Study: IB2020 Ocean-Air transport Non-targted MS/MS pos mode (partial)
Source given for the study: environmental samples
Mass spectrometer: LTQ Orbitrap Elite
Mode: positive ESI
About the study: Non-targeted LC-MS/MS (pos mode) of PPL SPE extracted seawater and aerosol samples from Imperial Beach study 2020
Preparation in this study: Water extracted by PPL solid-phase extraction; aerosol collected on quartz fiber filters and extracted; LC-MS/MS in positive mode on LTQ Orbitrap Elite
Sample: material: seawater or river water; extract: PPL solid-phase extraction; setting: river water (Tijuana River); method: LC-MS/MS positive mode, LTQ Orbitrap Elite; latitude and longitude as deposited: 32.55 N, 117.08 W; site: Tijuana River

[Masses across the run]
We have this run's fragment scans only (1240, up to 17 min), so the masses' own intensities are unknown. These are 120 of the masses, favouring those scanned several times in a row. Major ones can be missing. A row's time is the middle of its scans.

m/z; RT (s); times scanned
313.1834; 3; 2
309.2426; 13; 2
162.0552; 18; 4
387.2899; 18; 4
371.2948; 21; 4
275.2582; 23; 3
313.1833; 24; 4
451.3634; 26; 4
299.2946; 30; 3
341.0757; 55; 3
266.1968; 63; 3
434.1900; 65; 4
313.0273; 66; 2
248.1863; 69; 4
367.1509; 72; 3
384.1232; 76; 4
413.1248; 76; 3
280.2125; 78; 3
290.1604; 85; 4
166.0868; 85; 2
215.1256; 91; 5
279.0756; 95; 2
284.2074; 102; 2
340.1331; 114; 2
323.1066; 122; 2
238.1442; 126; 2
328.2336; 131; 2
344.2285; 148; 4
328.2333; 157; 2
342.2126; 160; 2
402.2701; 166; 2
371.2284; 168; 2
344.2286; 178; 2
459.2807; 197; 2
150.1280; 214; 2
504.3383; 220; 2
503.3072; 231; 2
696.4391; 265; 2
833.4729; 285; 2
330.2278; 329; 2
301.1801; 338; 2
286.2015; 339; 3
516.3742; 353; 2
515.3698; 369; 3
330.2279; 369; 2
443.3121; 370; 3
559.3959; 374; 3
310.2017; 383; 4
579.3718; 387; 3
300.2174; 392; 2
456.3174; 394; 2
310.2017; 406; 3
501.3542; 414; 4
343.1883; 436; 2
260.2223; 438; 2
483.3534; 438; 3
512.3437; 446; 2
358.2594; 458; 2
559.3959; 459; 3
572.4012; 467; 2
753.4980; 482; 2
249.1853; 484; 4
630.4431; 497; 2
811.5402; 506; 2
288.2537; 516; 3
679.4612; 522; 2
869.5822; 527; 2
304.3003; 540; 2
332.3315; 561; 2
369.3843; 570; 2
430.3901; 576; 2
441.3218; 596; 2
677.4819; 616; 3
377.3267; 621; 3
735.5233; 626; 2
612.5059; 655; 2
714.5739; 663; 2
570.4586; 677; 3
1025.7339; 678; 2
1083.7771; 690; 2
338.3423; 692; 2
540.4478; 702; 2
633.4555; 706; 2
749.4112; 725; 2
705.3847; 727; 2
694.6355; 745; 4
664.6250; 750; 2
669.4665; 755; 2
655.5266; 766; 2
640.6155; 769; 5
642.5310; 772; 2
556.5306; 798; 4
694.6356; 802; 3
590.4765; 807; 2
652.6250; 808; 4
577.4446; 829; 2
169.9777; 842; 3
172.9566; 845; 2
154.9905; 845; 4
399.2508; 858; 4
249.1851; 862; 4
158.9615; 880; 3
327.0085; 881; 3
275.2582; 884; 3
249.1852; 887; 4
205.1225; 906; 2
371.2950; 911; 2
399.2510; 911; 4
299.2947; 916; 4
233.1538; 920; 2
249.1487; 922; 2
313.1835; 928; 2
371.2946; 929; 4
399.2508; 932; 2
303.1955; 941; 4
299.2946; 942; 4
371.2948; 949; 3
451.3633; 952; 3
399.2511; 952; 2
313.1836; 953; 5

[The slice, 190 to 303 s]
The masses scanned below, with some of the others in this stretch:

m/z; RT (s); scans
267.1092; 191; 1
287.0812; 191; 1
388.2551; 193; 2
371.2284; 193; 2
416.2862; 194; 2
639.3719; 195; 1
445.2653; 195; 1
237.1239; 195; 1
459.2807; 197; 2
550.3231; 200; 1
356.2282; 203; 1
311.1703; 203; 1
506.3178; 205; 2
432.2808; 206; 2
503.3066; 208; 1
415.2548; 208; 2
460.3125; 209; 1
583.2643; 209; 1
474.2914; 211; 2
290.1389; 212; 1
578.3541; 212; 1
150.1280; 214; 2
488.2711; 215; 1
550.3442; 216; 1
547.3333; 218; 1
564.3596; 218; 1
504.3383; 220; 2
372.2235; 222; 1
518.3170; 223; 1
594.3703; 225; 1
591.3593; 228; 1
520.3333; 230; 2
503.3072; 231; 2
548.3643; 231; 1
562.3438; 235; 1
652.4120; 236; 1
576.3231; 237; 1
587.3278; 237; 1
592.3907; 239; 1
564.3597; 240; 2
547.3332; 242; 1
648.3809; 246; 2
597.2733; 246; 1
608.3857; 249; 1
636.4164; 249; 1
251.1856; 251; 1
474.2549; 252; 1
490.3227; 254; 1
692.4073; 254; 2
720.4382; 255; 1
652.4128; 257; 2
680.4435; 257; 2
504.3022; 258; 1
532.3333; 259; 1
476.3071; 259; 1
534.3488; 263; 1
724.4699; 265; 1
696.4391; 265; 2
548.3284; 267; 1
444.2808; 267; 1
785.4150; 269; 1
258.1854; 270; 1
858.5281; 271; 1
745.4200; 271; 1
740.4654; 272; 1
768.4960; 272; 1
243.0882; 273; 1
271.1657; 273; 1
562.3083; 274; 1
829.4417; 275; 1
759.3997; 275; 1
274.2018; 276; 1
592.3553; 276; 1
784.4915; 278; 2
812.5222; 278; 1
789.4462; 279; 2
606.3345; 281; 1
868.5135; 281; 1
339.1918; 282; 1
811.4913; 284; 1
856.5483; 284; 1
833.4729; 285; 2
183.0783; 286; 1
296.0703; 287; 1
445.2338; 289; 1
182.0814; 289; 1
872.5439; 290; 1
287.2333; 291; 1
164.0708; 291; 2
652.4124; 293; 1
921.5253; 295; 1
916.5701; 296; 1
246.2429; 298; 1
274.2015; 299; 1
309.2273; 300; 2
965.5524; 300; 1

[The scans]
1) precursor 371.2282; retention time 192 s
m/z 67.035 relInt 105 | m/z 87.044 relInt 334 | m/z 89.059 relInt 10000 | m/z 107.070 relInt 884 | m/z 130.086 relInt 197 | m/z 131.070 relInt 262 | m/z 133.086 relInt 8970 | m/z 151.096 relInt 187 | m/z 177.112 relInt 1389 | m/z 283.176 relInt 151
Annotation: Octaethylene glycol, OCCOCCOCCOCCOCCOCCOCCOCCO or a close isomer (C16H34O9, [M+H]+). Class: Organooxygen compounds.
Annotated peaks: 89.059: C4H9O2+; 107.070: C4H11O3+; 133.086: C6H13O3+; 177.112: C8H17O4+ (C8H18O5 lost)
Chance of each structure for C16H34O9 [M+H]+: Octaethylene glycol, OCCOCCOCCOCCOCCOCCOCCOCCO (0.46); other (0.54)

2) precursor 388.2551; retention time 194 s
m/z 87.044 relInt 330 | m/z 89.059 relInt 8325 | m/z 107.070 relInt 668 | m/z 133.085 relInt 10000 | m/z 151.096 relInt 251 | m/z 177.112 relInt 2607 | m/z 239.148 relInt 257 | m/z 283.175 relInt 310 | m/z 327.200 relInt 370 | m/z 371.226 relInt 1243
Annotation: Appears at about the same time as scan 1, and the two masses fit one molecule, C16H34O9, as [M+H]+ there and [M+NH4]+ here. Likely Octaethylene glycol, OCCOCCOCCOCCOCCOCCOCCOCCO (C16H34O9, [M+NH4]+). Class: Organooxygen compounds.
Annotated peaks: 89.059: C4H9O2+ (*CCOCCO); 107.070: C4H11O3+ (*OCCOCCO); 133.085: C6H13O3+ (*CCOCCOCCO); 177.112: C8H17O4+ (*CCOCCOCCOCCO); 371.226: C16H35O9+ (NH3 lost)
Chance of each structure for C16H34O9 [M+NH4]+: Octaethylene glycol, OCCOCCOCCOCCOCCOCCOCCOCCO (0.89); other (0.11)

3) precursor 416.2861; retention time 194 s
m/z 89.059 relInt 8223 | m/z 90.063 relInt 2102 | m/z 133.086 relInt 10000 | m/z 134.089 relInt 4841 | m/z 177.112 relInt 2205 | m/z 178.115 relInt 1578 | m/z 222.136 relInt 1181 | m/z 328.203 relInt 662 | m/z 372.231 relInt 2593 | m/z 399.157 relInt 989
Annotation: C18H42NO9+; most likely C18H38O9 as [M+NH4]+. No structure assigned. Class: Organooxygen compounds.
Annotated peaks: 89.059: C4H9O2+; 133.086: C6H13O3+; 177.112: C8H17O4+
Chance of each structure for C18H38O9 [M+NH4]+: 3,6,9,12,15,18,21,24-octaoxahexacosan-1-ol, CCOCCOCCOCCOCCOCCOCCOCCOCCO (0.48); OCCOCCOCCOCCCCOCCOCCOCCOCCO (0.06); other (0.46)

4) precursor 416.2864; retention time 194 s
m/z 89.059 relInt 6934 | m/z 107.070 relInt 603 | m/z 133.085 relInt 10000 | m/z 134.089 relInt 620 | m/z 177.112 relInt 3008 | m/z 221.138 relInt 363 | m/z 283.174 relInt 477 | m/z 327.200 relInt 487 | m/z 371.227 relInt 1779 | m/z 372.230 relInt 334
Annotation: C18H42NO9+; most likely C18H38O9 as [M+NH4]+. No structure assigned. Class: Organooxygen compounds.
Annotated peaks: 89.059: C4H9O2+; 107.070: C4H11O3+; 133.085: C6H13O3+; 177.112: C8H17O4+; 283.174: C12H27O7+ (C6H15NO2 lost); 327.200: C14H31O8+ (C4H11NO lost); 371.227: C16H35O9+ (C2H7N lost)
Chance of each structure for C18H38O9 [M+NH4]+: 3,6,9,12,15,18,21,24-octaoxahexacosan-1-ol, CCOCCOCCOCCOCCOCCOCCOCCOCCO (0.41); other (0.59)

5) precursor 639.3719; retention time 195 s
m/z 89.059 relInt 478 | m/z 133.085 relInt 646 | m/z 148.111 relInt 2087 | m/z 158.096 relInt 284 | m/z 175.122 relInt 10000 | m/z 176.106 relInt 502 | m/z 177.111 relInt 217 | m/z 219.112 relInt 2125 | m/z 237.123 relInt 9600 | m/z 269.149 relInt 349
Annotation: Tentative formulas, best first: C29H55N2O13+, score 0.10. Small ions: 148.111 C10H14N+, 133.085 C6H13O3+.

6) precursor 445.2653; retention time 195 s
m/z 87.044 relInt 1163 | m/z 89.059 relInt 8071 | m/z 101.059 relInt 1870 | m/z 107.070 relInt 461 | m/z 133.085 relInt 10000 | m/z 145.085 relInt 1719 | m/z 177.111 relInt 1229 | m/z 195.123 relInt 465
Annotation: C19H41O11+; most likely C19H40O11 as [M+H]+. No structure assigned.
Annotated peaks: 87.044: C4H7O2+; 89.059: C4H9O2+; 101.059: C5H9O2+; 107.070: C4H11O3+; 133.085: C6H13O3+; 145.085: C7H13O3+; 177.111: C8H17O4+

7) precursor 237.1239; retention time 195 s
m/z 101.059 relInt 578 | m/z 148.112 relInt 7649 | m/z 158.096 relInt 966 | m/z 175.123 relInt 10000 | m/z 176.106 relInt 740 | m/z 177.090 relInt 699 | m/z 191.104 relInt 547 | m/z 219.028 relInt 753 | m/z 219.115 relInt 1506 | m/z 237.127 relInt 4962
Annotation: Ion formula C12H17N2O3+; adduct and structure open.
Annotated peaks: 101.059: C5H9O2+ (C7H8N2O lost); 148.112: C10H14N+ (C2H3NO3 lost); 158.096: C11H12N+ (CH5NO3 lost); 175.123: C11H15N2+ (CH2O3 lost); 176.106: C11H14NO+ (CH3NO2 lost); 177.090: C11H13O2+ (CH4N2O lost)

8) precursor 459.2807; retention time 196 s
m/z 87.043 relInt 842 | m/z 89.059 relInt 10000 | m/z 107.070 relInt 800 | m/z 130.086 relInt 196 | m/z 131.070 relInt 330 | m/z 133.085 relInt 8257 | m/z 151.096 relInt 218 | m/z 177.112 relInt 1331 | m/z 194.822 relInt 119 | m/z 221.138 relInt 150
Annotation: Likely decaethylene glycol, OCCOCCOCCOCCOCCOCCOCCOCCOCCOCCO (C20H42O11, [M+H]+). Class: Organooxygen compounds.
Annotated peaks: 87.043: C4H7O2+; 89.059: C4H9O2+ (*CCOCCO); 107.070: C4H11O3+ (*OCCOCCO); 133.085: C6H13O3+ (*CCOCCOCCO); 177.112: C8H17O4+ (*CCOCCOCCOCCO)
Chance of each structure for C20H42O11 [M+H]+: decaethylene glycol, OCCOCCOCCOCCOCCOCCOCCOCCOCCOCCO (0.70); other (0.30)

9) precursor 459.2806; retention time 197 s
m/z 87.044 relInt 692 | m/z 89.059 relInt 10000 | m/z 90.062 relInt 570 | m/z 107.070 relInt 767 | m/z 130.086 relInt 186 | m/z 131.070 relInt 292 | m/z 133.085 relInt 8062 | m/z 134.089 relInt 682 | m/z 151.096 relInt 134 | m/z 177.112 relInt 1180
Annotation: [M+H]+ of C20H42O11; best candidate, uncertain: decaethylene glycol, OCCOCCOCCOCCOCCOCCOCCOCCOCCOCCO. Class: Organooxygen compounds.
Annotated peaks: 87.044: C4H7O2+; 89.059: C4H9O2+; 107.070: C4H11O3+; 133.085: C6H13O3+; 177.112: C8H17O4+
Chance of each structure for C20H42O11 [M+H]+: decaethylene glycol, OCCOCCOCCOCCOCCOCCOCCOCCOCCOCCO (0.70); other (0.30)

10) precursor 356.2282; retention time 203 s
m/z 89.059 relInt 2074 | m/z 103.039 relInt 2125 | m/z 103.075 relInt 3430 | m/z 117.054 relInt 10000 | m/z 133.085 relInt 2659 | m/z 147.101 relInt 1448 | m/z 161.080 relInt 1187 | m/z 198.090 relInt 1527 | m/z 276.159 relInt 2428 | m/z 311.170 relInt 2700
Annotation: C15H34NO8+; most likely C15H30O8 as [M+NH4]+. No structure assigned.
Annotated peaks: 89.059: C4H9O2+; 103.039: C4H7O3+; 103.075: C5H11O2+; 117.054: C5H9O3+; 133.085: C6H13O3+; 147.101: C7H15O3+; 161.080: C7H13O4+; 311.170: C13H27O8+ (C2H7N lost)

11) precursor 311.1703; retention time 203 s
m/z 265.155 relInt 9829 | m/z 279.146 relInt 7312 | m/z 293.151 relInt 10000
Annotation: Ion formula C13H27O8+; adduct and structure open. A better scan would help confirm this.

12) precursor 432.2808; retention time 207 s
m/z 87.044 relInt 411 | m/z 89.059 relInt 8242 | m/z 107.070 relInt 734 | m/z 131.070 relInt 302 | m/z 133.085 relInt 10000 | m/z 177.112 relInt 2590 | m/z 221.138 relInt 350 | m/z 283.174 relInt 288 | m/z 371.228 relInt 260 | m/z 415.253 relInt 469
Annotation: Likely Nonaethylene glycol, OCCOCCOCCOCCOCCOCCOCCOCCOCCO (C18H38O10, [M+NH4]+). Class: Organooxygen compounds.
Annotated peaks: 87.044: C4H7O2+; 89.059: C4H9O2+ (*CCOCCO); 107.070: C4H11O3+ (*OCCOCCO); 133.085: C6H13O3+ (*CCOCCOCCO); 177.112: C8H17O4+ (*CCOCCOCCOCCO); 415.253: C18H39O10+ (NH3 lost)
Chance of each structure for C18H38O10 [M+NH4]+: Nonaethylene glycol, OCCOCCOCCOCCOCCOCCOCCOCCOCCO (0.88); other (0.12)

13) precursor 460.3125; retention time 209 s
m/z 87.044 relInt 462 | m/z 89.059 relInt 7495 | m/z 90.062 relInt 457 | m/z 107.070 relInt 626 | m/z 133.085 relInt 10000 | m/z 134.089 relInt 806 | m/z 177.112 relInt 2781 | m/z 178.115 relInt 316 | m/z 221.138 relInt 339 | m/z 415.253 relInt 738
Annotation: [M+NH4]+ of C20H42O10; best candidate, uncertain: PEG-10EO, CCOCCOCCOCCOCCOCCOCCOCCOCCOCCO. Class: Organooxygen compounds.
Annotated peaks: 87.044: C4H7O2+; 89.059: C4H9O2+; 107.070: C4H11O3+; 133.085: C6H13O3+; 177.112: C8H17O4+; 415.253: C18H39O10+ (C2H7N lost)
Chance of each structure for C20H42O10 [M+NH4]+: PEG-10EO, CCOCCOCCOCCOCCOCCOCCOCCOCCOCCO (0.55); other (0.45)

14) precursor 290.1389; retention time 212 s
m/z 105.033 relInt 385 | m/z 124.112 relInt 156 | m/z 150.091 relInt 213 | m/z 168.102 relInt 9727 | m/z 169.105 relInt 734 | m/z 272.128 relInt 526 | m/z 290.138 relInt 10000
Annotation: Level 2: Benzoylecgonine | C16H19NO4 | [M+H]+ | OC(=O)C1C(OC(=O)c2ccccc2)CC2CCC1N2C. Class: Benzene and substituted derivatives.
Annotated peaks: 105.033: C7H5O+ benzoyl; 124.112: C8H14N+ (C8H6O4 lost); 150.091: C9H12NO+ (C7H8O3 lost); 168.102: C9H14NO2+ (*C1CC2CCC(C1C(=O)O)N2C); 272.128: C16H18NO3+ (H2O lost); 290.138: precursor

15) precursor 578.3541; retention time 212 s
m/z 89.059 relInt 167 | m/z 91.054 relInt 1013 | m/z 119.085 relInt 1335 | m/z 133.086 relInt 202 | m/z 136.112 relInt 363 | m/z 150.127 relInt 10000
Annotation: Tentative formulas, best first: C28H52NO11+, score 0.83. Assuming C28H52NO11+: fragments: 150.127 C10H16N+, 119.085 C9H11+, 91.054 C7H7+.

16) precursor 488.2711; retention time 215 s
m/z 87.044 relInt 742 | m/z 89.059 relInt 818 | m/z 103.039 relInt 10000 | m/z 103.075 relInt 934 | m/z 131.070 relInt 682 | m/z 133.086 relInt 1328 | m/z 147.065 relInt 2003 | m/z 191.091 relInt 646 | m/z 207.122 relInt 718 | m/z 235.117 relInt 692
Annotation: C20H42NO12+; most likely C20H38O12 as [M+NH4]+. No structure assigned. Class: Carboxylic acids and derivatives.
Annotated peaks: 87.044: C4H7O2+; 89.059: C4H9O2+; 103.039: C4H7O3+; 103.075: C5H11O2+; 131.070: C6H11O3+; 133.086: C6H13O3+; 147.065: C6H11O4+; 191.091: C8H15O5+; 207.122: C9H19O5+; 235.117: C10H19O6+
Chance of each structure for C20H38O12 [M+NH4]+: CCOC(=O)COCCOCCOCCOCCOCCOCCOCCOCC(=O)O (in silico) (0.15); COC(=O)CCOCCOCCOCCOCCOCCOCCOCCOCC(=O)O (0.13); COC(=O)COCCOCCOCCOCCOCCOCCOCCOCC(=O)OC (0.04); CC(=O)OCCOCCOCCOCCOCCOCCOCCOCCOCC(=O)O (0.03); other (0.65)

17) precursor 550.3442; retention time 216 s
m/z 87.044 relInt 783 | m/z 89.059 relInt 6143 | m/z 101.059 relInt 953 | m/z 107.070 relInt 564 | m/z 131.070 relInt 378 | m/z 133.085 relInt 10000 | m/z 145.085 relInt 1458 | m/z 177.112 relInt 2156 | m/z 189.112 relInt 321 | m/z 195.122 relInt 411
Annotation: [M+NH4]+ of C23H48O13; a weak lead is OCCOCCOCCOCC(COCCOCCO)(COCCOCCO)COCCOCCO or something close to it.
Annotated peaks: 87.044: C4H7O2+; 89.059: C4H9O2+; 101.059: C5H9O2+; 107.070: C4H11O3+; 133.085: C6H13O3+; 145.085: C7H13O3+; 177.112: C8H17O4+; 195.122: C8H19O5+

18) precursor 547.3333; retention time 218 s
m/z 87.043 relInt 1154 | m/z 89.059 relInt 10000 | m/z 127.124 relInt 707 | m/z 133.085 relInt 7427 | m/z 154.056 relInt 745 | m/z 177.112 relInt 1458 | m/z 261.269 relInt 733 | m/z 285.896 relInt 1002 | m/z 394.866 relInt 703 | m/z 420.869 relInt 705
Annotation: Ion formula probably C24H51O13+. Another ion of the same compound would help confirm this.
Annotated peaks: 87.043: C4H7O2+; 89.059: C4H9O2+; 133.085: C6H13O3+; 177.112: C8H17O4+

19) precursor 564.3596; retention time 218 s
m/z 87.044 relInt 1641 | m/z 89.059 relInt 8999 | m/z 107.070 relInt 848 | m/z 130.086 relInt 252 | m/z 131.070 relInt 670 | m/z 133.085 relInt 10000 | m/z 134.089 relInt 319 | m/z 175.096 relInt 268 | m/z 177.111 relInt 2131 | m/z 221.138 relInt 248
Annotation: [M+NH4]+ of C24H50O13. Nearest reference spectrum dodecaethylene glycol, OCCOCCOCCOCCOCCOCCOCCOCCOCCOCCOCCOCCO; the fit is partial, so an isomer is as likely.
Annotated peaks: 87.044: C4H7O2+; 89.059: C4H9O2+; 131.070: C6H11O3+; 133.085: C6H13O3+; 175.096: C8H15O4+; 177.111: C8H17O4+; 221.138: C10H21O5+

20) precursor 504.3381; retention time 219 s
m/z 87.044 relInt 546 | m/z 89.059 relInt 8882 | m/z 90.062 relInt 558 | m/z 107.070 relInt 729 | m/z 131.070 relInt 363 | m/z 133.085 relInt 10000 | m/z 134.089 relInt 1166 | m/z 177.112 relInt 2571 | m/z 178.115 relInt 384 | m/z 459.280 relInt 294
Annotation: [M+NH4]+ of C22H46O11; best candidate, uncertain: CCOCCOCCOCCOCCOCCOCCOCCOCCOCCOCCO. Class: Organooxygen compounds.
Annotated peaks: 87.044: C4H7O2+; 89.059: C4H9O2+; 107.070: C4H11O3+; 133.085: C6H13O3+; 177.112: C8H17O4+
Chance of each structure for C22H46O11 [M+NH4]+: CCOCCOCCOCCOCCOCCOCCOCCOCCOCCOCCO (0.63); OCCOCCOCCOCCOCCCCOCCOCCOCCOCCOCCO (0.03); other (0.34)

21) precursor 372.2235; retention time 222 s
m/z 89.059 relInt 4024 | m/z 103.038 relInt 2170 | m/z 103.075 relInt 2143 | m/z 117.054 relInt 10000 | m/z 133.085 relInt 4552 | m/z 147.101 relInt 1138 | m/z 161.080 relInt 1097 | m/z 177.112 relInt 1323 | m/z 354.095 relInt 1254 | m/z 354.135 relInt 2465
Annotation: C15H34NO9+; most likely C15H30O9 as [M+NH4]+. No structure assigned. Class: Carboxylic acids and derivatives.
Annotated peaks: 89.059: C4H9O2+; 103.038: C4H7O3+; 103.075: C5H11O2+; 117.054: C5H9O3+; 133.085: C6H13O3+; 147.101: C7H15O3+; 161.080: C7H13O4+; 177.112: C8H17O4+ (C7H17NO5 lost)
Chance of each structure for C15H30O9 [M+NH4]+: COC(=O)COCCOCCOCCOCCOCCOCCO (0.53); O=C(O)CCOCCOCCOCCOCCOCCOCCO (0.13); other (0.34)

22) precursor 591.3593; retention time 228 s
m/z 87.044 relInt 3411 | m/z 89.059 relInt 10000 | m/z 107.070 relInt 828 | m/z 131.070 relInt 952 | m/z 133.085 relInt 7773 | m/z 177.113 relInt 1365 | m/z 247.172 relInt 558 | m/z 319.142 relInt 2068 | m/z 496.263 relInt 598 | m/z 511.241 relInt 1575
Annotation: Likely HO-PEG13-OH, OCCOCCOCCOCCOCCOCCOCCOCCOCCOCCOCCOCCOCCO or a close isomer (C26H54O14, [M+H]+). A better scan would help confirm this.
Annotated peaks: 87.044: C4H7O2+; 89.059: C4H9O2+; 107.070: C4H11O3+; 131.070: C6H11O3+; 133.085: C6H13O3+
Chance of each structure for C26H54O14 [M+H]+: HO-PEG13-OH, OCCOCCOCCOCCOCCOCCOCCOCCOCCOCCOCCOCCOCCO (0.28); other (0.72)

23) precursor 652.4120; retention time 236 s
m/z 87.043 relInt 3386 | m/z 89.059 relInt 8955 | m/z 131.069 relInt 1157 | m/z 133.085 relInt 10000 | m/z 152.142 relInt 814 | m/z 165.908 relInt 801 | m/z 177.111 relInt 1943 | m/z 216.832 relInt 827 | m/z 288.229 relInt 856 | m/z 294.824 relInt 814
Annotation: Likely HO-PEG14-OH, OCCOCCOCCOCCOCCOCCOCCOCCOCCOCCOCCOCCOCCOCCO (C28H58O15, [M+NH4]+). Class: Organooxygen compounds.
Annotated peaks: 87.043: C4H7O2+; 89.059: C4H9O2+ (*CCOCCO); 131.069: C6H11O3+; 133.085: C6H13O3+ (*CCOCCOCCO); 152.142: C10H18N+; 177.111: C8H17O4+ (*CCOCCOCCOCCO)
Chance of each structure for C28H58O15 [M+NH4]+: HO-PEG14-OH, OCCOCCOCCOCCOCCOCCOCCOCCOCCOCCOCCOCCOCCOCCO (0.83); other (0.17)

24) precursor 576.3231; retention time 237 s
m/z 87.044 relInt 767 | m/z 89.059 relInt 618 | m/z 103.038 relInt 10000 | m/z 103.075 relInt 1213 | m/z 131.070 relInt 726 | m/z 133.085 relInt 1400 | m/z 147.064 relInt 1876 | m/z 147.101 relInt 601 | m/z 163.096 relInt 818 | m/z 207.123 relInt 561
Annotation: C24H50NO14+; most likely C24H46O14 as [M+NH4]+. No structure assigned. Class: Carboxylic acids and derivatives.
Annotated peaks: 87.044: C4H7O2+; 89.059: C4H9O2+; 103.038: C4H7O3+; 103.075: C5H11O2+; 131.070: C6H11O3+; 133.085: C6H13O3+; 147.064: C6H11O4+; 147.101: C7H15O3+; 163.096: C7H15O4+; 207.123: C9H19O5+
Chance of each structure for C24H46O14 [M+NH4]+: COC(=O)CCOCCOCCOCCOCCOCCOCCOCCOCCOCCOCC(=O)O (0.27); O=CCOCCOCCOCCOCCOCCOCCOCCOCCOCCOCCOCC(=O)O (0.14); CC(=O)OCCOCCOCCOCCOCCOCCOCCOCCOCCOCCOCC(=O)O (0.14); COC(=O)COCCOCCOCCOCCOCCOCCOCCOCCOCCOCC(=O)OC (0.04); other (0.41)

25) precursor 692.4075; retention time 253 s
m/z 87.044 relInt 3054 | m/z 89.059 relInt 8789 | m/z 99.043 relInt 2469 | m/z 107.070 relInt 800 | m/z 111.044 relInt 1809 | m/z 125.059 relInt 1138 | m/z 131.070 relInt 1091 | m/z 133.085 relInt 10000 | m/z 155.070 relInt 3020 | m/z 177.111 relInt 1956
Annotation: C30H62NO16+; most likely C30H58O16 as [M+NH4]+. No structure assigned.
Annotated peaks: 87.044: C4H7O2+; 89.059: C4H9O2+; 99.043: C5H7O2+; 107.070: C4H11O3+; 111.044: C6H7O2+; 125.059: C7H9O2+; 131.070: C6H11O3+; 133.085: C6H13O3+; 155.070: C8H11O3+; 177.111: C8H17O4+

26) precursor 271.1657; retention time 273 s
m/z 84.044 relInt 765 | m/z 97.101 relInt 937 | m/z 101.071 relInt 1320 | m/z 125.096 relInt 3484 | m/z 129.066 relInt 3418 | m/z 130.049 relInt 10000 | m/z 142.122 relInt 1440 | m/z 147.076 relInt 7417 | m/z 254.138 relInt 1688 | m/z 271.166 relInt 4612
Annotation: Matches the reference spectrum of FA 8:1 amide of glutamine: C13H22N2O4, ion [M+H]+. Class: N-acyl amide.
Annotated peaks: 84.044: C4H6NO+ (C9H17NO3 lost); 97.101: C7H13+ (C6H10N2O4 lost); 101.071: C4H9N2O+ (C9H14O3 lost); 125.096: C8H13O+ (C5H10N2O3 lost); 129.066: C5H9N2O2+ (C8H14O2 lost); 130.049: C5H8NO3+ (C8H15NO lost); 142.122: C8H16NO+ (C5H7NO3 lost); 147.076: C5H11N2O3+ (C8H12O lost); 254.138: C13H20NO4+ (NH3 lost); 271.166: precursor

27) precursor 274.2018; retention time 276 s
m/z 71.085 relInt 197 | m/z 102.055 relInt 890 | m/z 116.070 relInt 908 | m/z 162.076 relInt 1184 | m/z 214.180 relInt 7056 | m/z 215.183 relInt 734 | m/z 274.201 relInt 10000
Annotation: C14H28NO4+; most likely C14H27NO4 as [M+H]+. No structure assigned.
Annotated peaks: 102.055: C4H8NO2+ (C10H20O2 lost); 116.070: C5H10NO2+ (C9H18O2 lost); 162.076: C6H12NO4+ (C8H16 lost); 214.180: C12H24NO2+ (C2H4O2 lost); 274.201: precursor
Chance of each structure for C14H27NO4 [M+H]+: 3-[2-carboxyethyl(octyl)amino]propanoic acid, CCCCCCCCN(CCC(=O)O)CCC(=O)O (0.36); 3-[2-carboxyethyl(2-ethylhexyl)amino]propanoic acid, CCCCC(CC)CN(CCC(=O)O)CCC(=O)O (0.18); other (0.46)

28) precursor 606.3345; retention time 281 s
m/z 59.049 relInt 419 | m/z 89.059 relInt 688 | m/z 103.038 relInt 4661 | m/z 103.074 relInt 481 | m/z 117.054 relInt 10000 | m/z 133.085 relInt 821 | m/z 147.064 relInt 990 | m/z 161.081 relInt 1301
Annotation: Likely COC(=O)COCCOCCOCCOCCOCCOCCOCCOCCOCCOCCOCC(=O)O (C25H48O15, [M+NH4]+). Class: Carboxylic acids and derivatives.
Annotated peaks: 59.049: C3H7O+; 89.059: C4H9O2+; 103.038: C4H7O3+; 103.074: C5H11O2+; 117.054: C5H9O3+ (*CCOCC(=O)OC); 133.085: C6H13O3+; 147.064: C6H11O4+; 161.081: C7H13O4+ (*CCOCCOCC(=O)OC)
Chance of each structure for C25H48O15 [M+NH4]+: COC(=O)COCCOCCOCCOCCOCCOCCOCCOCCOCCOCCOCC(=O)O (0.71); other (0.29)

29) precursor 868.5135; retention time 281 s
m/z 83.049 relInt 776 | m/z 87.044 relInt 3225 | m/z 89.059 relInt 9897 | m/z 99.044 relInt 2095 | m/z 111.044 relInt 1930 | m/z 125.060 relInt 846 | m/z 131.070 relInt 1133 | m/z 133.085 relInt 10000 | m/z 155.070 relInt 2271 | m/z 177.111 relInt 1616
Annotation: Small ions: 155.070 C8H11O3+, 133.085 C6H13O3+, 131.070 C6H11O3+, 125.060 C7H9O2+, 111.044 C6H7O2+, 99.044 C5H7O2+, 89.059 C4H9O2+, 87.044 C4H7O2+, 83.049 C5H7O+.

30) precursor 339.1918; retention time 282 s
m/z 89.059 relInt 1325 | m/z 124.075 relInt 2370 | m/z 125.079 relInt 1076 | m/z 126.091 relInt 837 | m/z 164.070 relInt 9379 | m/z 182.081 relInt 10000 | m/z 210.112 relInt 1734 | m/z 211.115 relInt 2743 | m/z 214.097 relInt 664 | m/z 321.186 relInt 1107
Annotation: Tentative formulas, best first: C17H27N2O5+, score 0.73. Top candidate: [M+H]+ of C17H26N2O5. Assuming C17H27N2O5+: fragment formulas: 210.112 C11H16NO3+, 182.081 C9H12NO3+, 164.070 C9H10NO2+, 126.091 C7H12NO+, 124.075 C7H10NO+.

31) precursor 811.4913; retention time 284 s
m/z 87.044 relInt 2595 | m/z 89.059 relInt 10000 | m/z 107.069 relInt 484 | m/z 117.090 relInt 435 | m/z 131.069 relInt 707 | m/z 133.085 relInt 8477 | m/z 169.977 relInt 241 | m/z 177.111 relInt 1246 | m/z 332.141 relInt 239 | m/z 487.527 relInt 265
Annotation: Ion formula probably C36H75O19+. Class: Organooxygen compounds.
Annotated peaks: 87.044: C4H7O2+; 89.059: C4H9O2+; 107.069: C4H11O3+; 117.090: C6H13O2+; 131.069: C6H11O3+; 133.085: C6H13O3+; 177.111: C8H17O4+

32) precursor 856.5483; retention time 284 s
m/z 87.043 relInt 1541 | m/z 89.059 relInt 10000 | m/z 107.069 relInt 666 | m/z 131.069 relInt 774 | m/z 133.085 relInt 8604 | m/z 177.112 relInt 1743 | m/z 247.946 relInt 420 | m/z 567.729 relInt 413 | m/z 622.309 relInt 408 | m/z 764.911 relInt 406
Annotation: Ion formula probably C38H82NO19+. Class: Organooxygen compounds.
Annotated peaks: 87.043: C4H7O2+; 89.059: C4H9O2+; 107.069: C4H11O3+; 131.069: C6H11O3+; 133.085: C6H13O3+; 177.112: C8H17O4+
Chance of each structure for C38H78O19 [M+NH4]+: CCC(CO)(COCCOCCOCCOCCOCCOCCOCCOCCO)COCCOCCOCCOCCOCCOCCOCCOCCO (in silico) (0.08); OCCOCCOCCOCCOCCOCCOCCOCCOCCCCOCCOCCOCCOCCOCCOCCOCCOCCOCCO (0.04); other (0.88)

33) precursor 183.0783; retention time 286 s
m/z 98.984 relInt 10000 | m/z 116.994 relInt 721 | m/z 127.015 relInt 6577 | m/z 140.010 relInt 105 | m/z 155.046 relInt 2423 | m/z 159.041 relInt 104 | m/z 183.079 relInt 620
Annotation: Best structure, with high confidence: Triethyl phosphate, CCOP(=O)(OCC)OCC (C6H15O4P, [M+H]+).
Annotated peaks: 98.984: H4O4P+ (C6H12 lost); 127.015: C2H8O4P+ (C4H8 lost); 155.046: C4H12O4P+ (C2H4 lost); 183.079: precursor
Chance of each structure for C6H15O4P [M+H]+: Triethyl phosphate, CCOP(=O)(OCC)OCC (0.98); other (0.02)

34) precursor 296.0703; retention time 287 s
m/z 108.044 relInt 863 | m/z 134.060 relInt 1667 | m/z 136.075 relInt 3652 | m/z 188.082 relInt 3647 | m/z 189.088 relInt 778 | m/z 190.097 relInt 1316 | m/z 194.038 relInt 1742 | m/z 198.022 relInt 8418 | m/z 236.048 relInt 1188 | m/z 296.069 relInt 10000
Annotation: [M+H]+ of Acetyl-sulfamethoxazole (C12H13N3O4S); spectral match. CC(=O)Nc1ccc(S(=O)(=O)Nc2cc(C)on2)cc1.
Annotated peaks: 134.060: C8H8NO+ (*c1ccc(NC(C)=O)cc1); 136.075: C8H10NO+ (*c1ccc(NC(C)=O)cc1); 188.082: C10H10N3O+ (C2H4O3S lost); 190.097: C10H12N3O+ (C2H2O3S lost); 194.038: C8H8N3OS+ (C4H6O3 lost); 198.022: C8H8NO3S+ (*S(=O)(=O)c1ccc(NC(C)=O)cc1); 236.048: C10H10N3O2S+ (C2H4O2 lost); 296.069: precursor

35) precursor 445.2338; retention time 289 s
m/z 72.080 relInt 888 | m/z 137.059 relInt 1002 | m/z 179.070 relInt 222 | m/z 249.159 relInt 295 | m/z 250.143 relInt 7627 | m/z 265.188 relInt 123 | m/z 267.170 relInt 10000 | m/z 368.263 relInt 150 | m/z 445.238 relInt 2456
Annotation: [M+H]+ of C24H32N2O6; best candidate, uncertain: JBIR-94, COc1cc(CCC(=O)NCCCCNC(=O)CCc2ccc(O)c(OC)c2)ccc1O.
Annotated peaks: 72.080: C4H10N+; 137.059: C8H9O2+; 250.143: C14H20NO3+ (C10H13NO3 lost); 267.170: C14H23N2O3+ (C10H10O3 lost)
Chance of each structure for C24H32N2O6 [M+H]+: JBIR-94, COc1cc(CCC(=O)NCCCCNC(=O)CCc2ccc(O)c(OC)c2)ccc1O (0.68); other (0.32)

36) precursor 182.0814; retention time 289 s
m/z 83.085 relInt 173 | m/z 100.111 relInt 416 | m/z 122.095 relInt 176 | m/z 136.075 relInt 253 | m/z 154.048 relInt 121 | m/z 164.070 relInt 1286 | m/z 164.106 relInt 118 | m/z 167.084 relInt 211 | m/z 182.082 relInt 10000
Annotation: C9H12NO3+; most likely C9H11NO3 as [M+H]+. No structure assigned.
Annotated peaks: 83.085: C6H11+ (C3HNO3 lost); 136.075: C8H10NO+ (CH2O2 lost); 164.070: C9H10NO2+ (H2O lost); 182.082: precursor
Chance of each structure for C9H11NO3 [M+H]+: CC1=C(C=O)C(=O)N2CCCC12O (0.13); CC12CCC(O1)C1C(=O)NC(=O)C12 (0.04); other (0.83)

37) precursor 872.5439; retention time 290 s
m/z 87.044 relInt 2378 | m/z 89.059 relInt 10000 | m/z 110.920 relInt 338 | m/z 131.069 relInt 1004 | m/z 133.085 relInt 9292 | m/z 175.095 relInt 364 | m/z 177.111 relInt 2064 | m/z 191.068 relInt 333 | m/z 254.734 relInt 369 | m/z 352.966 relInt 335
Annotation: Likely OCCOCCOCCOCCOCCOCCOCCOCCOCCOCCOCCOCCOCCOCCOCCOCCOCCOCCOCCO (C38H78O20, [M+NH4]+).
Annotated peaks: 87.044: C4H7O2+; 89.059: C4H9O2+ (*CCOCCO); 131.069: C6H11O3+; 133.085: C6H13O3+ (*CCOCCOCCO); 177.111: C8H17O4+ (*CCOCCOCCOCCO)
Chance of each structure for C38H78O20 [M+NH4]+: OCCOCCOCCOCCOCCOCCOCCOCCOCCOCCOCCOCCOCCOCCOCCOCCOCCOCCOCCO (0.72); other (0.28)

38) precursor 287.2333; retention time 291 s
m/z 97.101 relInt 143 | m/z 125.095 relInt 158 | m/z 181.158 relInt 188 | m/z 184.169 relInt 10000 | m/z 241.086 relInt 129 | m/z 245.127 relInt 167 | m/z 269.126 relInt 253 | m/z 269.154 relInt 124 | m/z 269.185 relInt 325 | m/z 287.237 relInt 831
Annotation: Ion formula probably C15H31N2O3+. Class: Carboxylic acids and derivatives.
Annotated peaks: 184.169: C11H22NO+ (C4H9NO2 lost)
Chance of each structure for C15H30N2O3 [M+H]+: carboxymethyl-dimethyl-[3-(octanoylamino)propyl]azanium, CCCCCCCC(=O)NCCC[N+](C)(C)CC(=O)[O-] (0.49); other (0.51)

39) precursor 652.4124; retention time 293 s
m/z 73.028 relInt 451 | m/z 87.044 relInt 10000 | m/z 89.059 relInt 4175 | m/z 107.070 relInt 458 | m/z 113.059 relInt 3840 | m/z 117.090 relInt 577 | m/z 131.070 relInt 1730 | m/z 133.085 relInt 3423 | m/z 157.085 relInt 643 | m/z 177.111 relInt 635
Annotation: [M+NH4]+ of C28H58O15; best candidate, uncertain: HO-PEG14-OH, OCCOCCOCCOCCOCCOCCOCCOCCOCCOCCOCCOCCOCCOCCO.
Annotated peaks: 73.028: C3H5O2+; 87.044: C4H7O2+; 89.059: C4H9O2+; 107.070: C4H11O3+; 113.059: C6H9O2+; 117.090: C6H13O2+; 131.070: C6H11O3+; 133.085: C6H13O3+; 157.085: C8H13O3+; 177.111: C8H17O4+
Chance of each structure for C28H58O15 [M+NH4]+: HO-PEG14-OH, OCCOCCOCCOCCOCCOCCOCCOCCOCCOCCOCCOCCOCCOCCO (0.69); other (0.31)

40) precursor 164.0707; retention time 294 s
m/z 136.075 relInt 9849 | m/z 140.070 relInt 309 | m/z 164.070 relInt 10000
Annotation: Ion formula C9H10NO2+; adduct and structure open.
Annotated peaks: 136.075: C8H10NO+ (CO lost); 164.070: precursor

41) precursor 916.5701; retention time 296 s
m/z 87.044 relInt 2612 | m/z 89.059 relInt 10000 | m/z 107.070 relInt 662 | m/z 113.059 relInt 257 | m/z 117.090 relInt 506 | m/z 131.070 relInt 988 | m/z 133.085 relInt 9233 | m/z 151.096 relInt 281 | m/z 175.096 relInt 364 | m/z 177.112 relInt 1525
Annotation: Likely OCCOCCOCCOCCOCCOCCOCCOCCOCCOCCOCCOCCOCCOCCOCCOCCOCCOCCOCCOCCO (C40H82O21, [M+NH4]+). Class: Organooxygen compounds.
Annotated peaks: 87.044: C4H7O2+; 89.059: C4H9O2+ (*CCOCCO); 107.070: C4H11O3+ (*OCCOCCO); 117.090: C6H13O2+; 131.070: C6H11O3+; 133.085: C6H13O3+ (*CCOCCOCCO); 177.112: C8H17O4+ (*CCOCCOCCOCCO)
Chance of each structure for C40H82O21 [M+NH4]+: OCCOCCOCCOCCOCCOCCOCCOCCOCCOCCOCCOCCOCCOCCOCCOCCOCCOCCOCCOCCO (0.77); other (0.23)

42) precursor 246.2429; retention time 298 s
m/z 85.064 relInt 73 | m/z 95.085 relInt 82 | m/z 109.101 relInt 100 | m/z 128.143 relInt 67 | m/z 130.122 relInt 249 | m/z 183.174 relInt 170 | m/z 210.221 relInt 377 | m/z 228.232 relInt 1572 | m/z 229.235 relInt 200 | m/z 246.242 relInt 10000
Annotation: Ion formula C14H32NO2+; adduct and structure open.
Annotated peaks: 85.064: C5H9O+; 95.085: C7H11+; 109.101: C8H13+; 128.143: C8H18N+ (C6H14O2 lost); 130.122: C7H16NO+ (C7H16O lost); 183.174: C12H23O+; 210.221: C14H28N+ (2 H2O lost); 228.232: C14H30NO+ (H2O lost); 246.242: precursor

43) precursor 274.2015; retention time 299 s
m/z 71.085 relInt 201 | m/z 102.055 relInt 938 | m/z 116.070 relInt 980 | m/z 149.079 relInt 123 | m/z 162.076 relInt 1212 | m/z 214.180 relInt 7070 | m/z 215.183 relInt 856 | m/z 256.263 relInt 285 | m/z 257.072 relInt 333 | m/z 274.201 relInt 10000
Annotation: C14H28NO4+; most likely C14H27NO4 as [M+H]+. No structure assigned.
Annotated peaks: 102.055: C4H8NO2+ (C10H20O2 lost); 116.070: C5H10NO2+ (C9H18O2 lost); 162.076: C6H12NO4+ (C8H16 lost); 214.180: C12H24NO2+ (C2H4O2 lost); 274.201: precursor
Chance of each structure for C14H27NO4 [M+H]+: 3-[2-carboxyethyl(octyl)amino]propanoic acid, CCCCCCCCN(CCC(=O)O)CCC(=O)O (0.36); 3-[2-carboxyethyl(2-ethylhexyl)amino]propanoic acid, CCCCC(CC)CN(CCC(=O)O)CCC(=O)O (0.18); other (0.46)

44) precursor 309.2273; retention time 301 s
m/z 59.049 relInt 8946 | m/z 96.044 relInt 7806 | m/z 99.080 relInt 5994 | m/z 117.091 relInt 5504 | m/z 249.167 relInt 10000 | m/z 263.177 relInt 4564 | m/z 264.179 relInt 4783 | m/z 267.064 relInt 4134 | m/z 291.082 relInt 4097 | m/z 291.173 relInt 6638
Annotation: Ion formula C15H33O6+; adduct and structure open. A better scan would help confirm this.

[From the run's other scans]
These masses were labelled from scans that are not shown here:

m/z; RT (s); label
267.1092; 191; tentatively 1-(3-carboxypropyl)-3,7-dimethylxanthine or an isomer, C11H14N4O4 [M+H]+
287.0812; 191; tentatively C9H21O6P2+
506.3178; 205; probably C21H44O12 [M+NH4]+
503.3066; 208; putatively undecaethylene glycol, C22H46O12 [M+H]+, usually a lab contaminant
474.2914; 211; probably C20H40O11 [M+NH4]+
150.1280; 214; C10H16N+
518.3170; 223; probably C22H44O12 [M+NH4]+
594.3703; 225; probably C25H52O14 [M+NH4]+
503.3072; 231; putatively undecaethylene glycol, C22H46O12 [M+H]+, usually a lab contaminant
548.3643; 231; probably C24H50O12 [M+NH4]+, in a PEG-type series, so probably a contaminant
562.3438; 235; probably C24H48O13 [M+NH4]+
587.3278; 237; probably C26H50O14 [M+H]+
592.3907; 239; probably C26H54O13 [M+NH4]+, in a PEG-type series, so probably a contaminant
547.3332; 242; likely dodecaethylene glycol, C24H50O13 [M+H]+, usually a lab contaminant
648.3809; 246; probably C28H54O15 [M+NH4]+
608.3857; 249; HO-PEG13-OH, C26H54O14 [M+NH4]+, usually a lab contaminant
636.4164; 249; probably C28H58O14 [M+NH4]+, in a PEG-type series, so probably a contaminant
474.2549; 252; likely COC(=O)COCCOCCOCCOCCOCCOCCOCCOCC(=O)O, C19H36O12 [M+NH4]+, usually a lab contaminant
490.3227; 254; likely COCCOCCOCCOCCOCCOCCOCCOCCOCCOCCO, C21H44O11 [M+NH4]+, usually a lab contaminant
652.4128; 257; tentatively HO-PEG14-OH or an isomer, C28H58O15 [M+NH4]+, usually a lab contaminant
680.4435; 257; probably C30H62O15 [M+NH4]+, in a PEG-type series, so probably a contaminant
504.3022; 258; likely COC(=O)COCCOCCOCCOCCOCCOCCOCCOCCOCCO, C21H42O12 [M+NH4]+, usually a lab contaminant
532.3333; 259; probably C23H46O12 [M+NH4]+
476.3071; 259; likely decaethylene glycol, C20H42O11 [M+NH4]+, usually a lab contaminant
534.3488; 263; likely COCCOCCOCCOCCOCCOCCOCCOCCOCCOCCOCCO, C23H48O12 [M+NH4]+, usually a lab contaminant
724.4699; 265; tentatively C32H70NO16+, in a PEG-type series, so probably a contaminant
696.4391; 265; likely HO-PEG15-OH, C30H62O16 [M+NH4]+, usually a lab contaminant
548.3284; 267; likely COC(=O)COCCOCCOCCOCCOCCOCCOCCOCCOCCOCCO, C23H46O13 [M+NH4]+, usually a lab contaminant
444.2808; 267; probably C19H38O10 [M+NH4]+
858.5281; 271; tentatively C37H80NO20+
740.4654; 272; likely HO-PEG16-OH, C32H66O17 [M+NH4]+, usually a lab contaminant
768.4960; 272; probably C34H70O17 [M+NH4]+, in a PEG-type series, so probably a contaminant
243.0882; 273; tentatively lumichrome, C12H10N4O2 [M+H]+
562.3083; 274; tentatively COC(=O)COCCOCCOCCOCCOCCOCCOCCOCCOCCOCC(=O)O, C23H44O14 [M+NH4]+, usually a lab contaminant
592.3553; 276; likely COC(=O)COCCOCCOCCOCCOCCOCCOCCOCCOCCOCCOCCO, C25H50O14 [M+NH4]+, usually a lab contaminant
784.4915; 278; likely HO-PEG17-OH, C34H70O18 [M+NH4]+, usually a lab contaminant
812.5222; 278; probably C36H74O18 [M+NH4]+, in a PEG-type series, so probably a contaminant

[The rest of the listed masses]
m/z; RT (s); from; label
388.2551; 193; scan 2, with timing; probably [M+NH4]+ of the molecule that gives 371.2284 (Octaethylene glycol or an isomer), usually a lab contaminant
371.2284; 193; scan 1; Octaethylene glycol or an isomer, C16H34O9 [M+H]+, usually a lab contaminant
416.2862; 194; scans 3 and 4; probably C18H38O9 [M+NH4]+, in a PEG-type series, so probably a contaminant
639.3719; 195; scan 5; not assigned
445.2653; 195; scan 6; probably C19H40O11 [M+H]+
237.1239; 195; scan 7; C12H17N2O3+
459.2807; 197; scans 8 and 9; likely decaethylene glycol, C20H42O11 [M+H]+, usually a lab contaminant
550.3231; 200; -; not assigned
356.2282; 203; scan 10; probably C15H30O8 [M+NH4]+
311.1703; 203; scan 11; probably C13H27O8+
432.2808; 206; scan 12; likely Nonaethylene glycol, C18H38O10 [M+NH4]+, usually a lab contaminant
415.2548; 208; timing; probably [M+H]+ of the molecule that gives 432.2808 (likely Nonaethylene glycol), usually a lab contaminant
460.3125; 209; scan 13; tentatively PEG-10EO, C20H42O10 [M+NH4]+, usually a lab contaminant
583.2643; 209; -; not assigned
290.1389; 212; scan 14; putatively Benzoylecgonine, C16H19NO4 [M+H]+
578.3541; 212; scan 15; not assigned
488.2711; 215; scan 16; probably C20H38O12 [M+NH4]+
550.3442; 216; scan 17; tentatively OCCOCCOCCOCC(COCCOCCO)(COCCOCCO)COCCOCCO or an isomer, C23H48O13 [M+NH4]+, usually a lab contaminant
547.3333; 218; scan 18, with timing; probably [M+H]+ of the molecule that gives 564.3596 (tentatively dodecaethylene glycol or an isomer), usually a lab contaminant
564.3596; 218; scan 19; tentatively dodecaethylene glycol or an isomer, C24H50O13 [M+NH4]+, usually a lab contaminant
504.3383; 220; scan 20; tentatively CCOCCOCCOCCOCCOCCOCCOCCOCCOCCOCCO, C22H46O11 [M+NH4]+, usually a lab contaminant
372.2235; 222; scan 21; probably C15H30O9 [M+NH4]+
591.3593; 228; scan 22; likely HO-PEG13-OH or an isomer, C26H54O14 [M+H]+, usually a lab contaminant
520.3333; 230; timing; probably [M+NH4]+ of the molecule that gives 503.3072 (putatively undecaethylene glycol), usually a lab contaminant
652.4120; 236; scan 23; likely HO-PEG14-OH, C28H58O15 [M+NH4]+, usually a lab contaminant
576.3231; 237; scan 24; probably C24H46O14 [M+NH4]+
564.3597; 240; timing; probably [M+NH4]+ of the molecule that gives 547.3332 (likely dodecaethylene glycol), usually a lab contaminant
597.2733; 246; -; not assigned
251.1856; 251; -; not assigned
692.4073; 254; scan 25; probably C30H58O16 [M+NH4]+
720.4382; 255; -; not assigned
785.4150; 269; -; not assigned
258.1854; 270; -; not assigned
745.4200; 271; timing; probably [M+Na]+ of the molecule that gives 740.4654 (likely HO-PEG16-OH), usually a lab contaminant
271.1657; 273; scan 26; putatively FA 8:1 amide of glutamine, C13H22N2O4 [M+H]+
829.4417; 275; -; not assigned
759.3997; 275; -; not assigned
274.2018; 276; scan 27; probably C14H27NO4 [M+H]+
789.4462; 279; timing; probably [M+Na]+ of the molecule that gives 784.4915 (likely HO-PEG17-OH), usually a lab contaminant
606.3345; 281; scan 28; likely COC(=O)COCCOCCOCCOCCOCCOCCOCCOCCOCCOCCOCC(=O)O, C25H48O15 [M+NH4]+, usually a lab contaminant
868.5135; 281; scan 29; not assigned
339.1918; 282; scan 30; not assigned
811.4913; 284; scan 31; tentatively C36H75O19+
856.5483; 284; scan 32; tentatively C38H82NO19+, in a PEG-type series, so probably a contaminant
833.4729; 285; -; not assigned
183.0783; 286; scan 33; Triethyl phosphate, C6H15O4P [M+H]+, usually a lab contaminant
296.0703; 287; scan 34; putatively Acetyl-sulfamethoxazole, C12H13N3O4S [M+H]+
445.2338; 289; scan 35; tentatively JBIR-94, C24H32N2O6 [M+H]+
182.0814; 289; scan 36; probably C9H11NO3 [M+H]+
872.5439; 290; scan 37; likely OCCOCCOCCOCCOCCOCCOCCOCCOCCOCCOCCOCCOCCOCCOCCOCCOCCOCCOCCO, C38H78O20 [M+NH4]+, usually a lab contaminant
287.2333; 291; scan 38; tentatively C15H31N2O3+
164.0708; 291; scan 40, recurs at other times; C9H10NO2+ (perhaps background, or a peak's tail)
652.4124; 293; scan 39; tentatively HO-PEG14-OH, C28H58O15 [M+NH4]+, usually a lab contaminant
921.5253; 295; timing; probably [M+Na]+ of the molecule that gives 916.5701 (C40H82O21), usually a lab contaminant
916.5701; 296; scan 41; likely OCCOCCOCCOCCOCCOCCOCCOCCOCCOCCOCCOCCOCCOCCOCCOCCOCCOCCOCCOCCO, C40H82O21 [M+NH4]+, usually a lab contaminant
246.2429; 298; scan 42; C14H32NO2+
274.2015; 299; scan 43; probably C14H27NO4 [M+H]+
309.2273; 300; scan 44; probably C15H33O6+
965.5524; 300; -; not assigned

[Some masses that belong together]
- At 193 s, 2 masses probably come from one molecule, Octaethylene glycol or an isomer (C16H34O9), usually a lab contaminant: 371.2284 [M+H]+ and 388.2551 [M+NH4]+.
- At 206 s, 2 masses probably come from one molecule, likely Nonaethylene glycol (C18H38O10), usually a lab contaminant: 432.2808 [M+NH4]+ and 415.2548 [M+H]+.
- At 218 s, 2 masses probably come from one molecule, tentatively dodecaethylene glycol or an isomer (C24H50O13), usually a lab contaminant: 564.3596 [M+NH4]+ and 547.3333 [M+H]+.
- At 231 s, 2 masses probably come from one molecule, putatively undecaethylene glycol (C22H46O12), usually a lab contaminant: 503.3072 [M+H]+ and 520.3333 [M+NH4]+.
- At 242 s, 2 masses probably come from one molecule, likely dodecaethylene glycol (C24H50O13), usually a lab contaminant: 547.3332 [M+H]+ and 564.3597 [M+NH4]+.
- At 272 s, 2 masses probably come from one molecule, likely HO-PEG16-OH (C32H66O17), usually a lab contaminant: 740.4654 [M+NH4]+ and 745.4200 [M+Na]+.
- At 278 s, 2 masses probably come from one molecule, likely HO-PEG17-OH (C34H70O18), usually a lab contaminant: 784.4915 [M+NH4]+ and 789.4462 [M+Na]+.
- At 296 s, 2 masses probably come from one molecule, likely OCCOCCOCCOCCOCCOCCOCCOCCOCCOCCOCCOCCOCCOCCOCCOCCOCCOCCOCCOCCO (C40H82O21), usually a lab contaminant: 916.5701 [M+NH4]+ and 921.5253 [M+Na]+.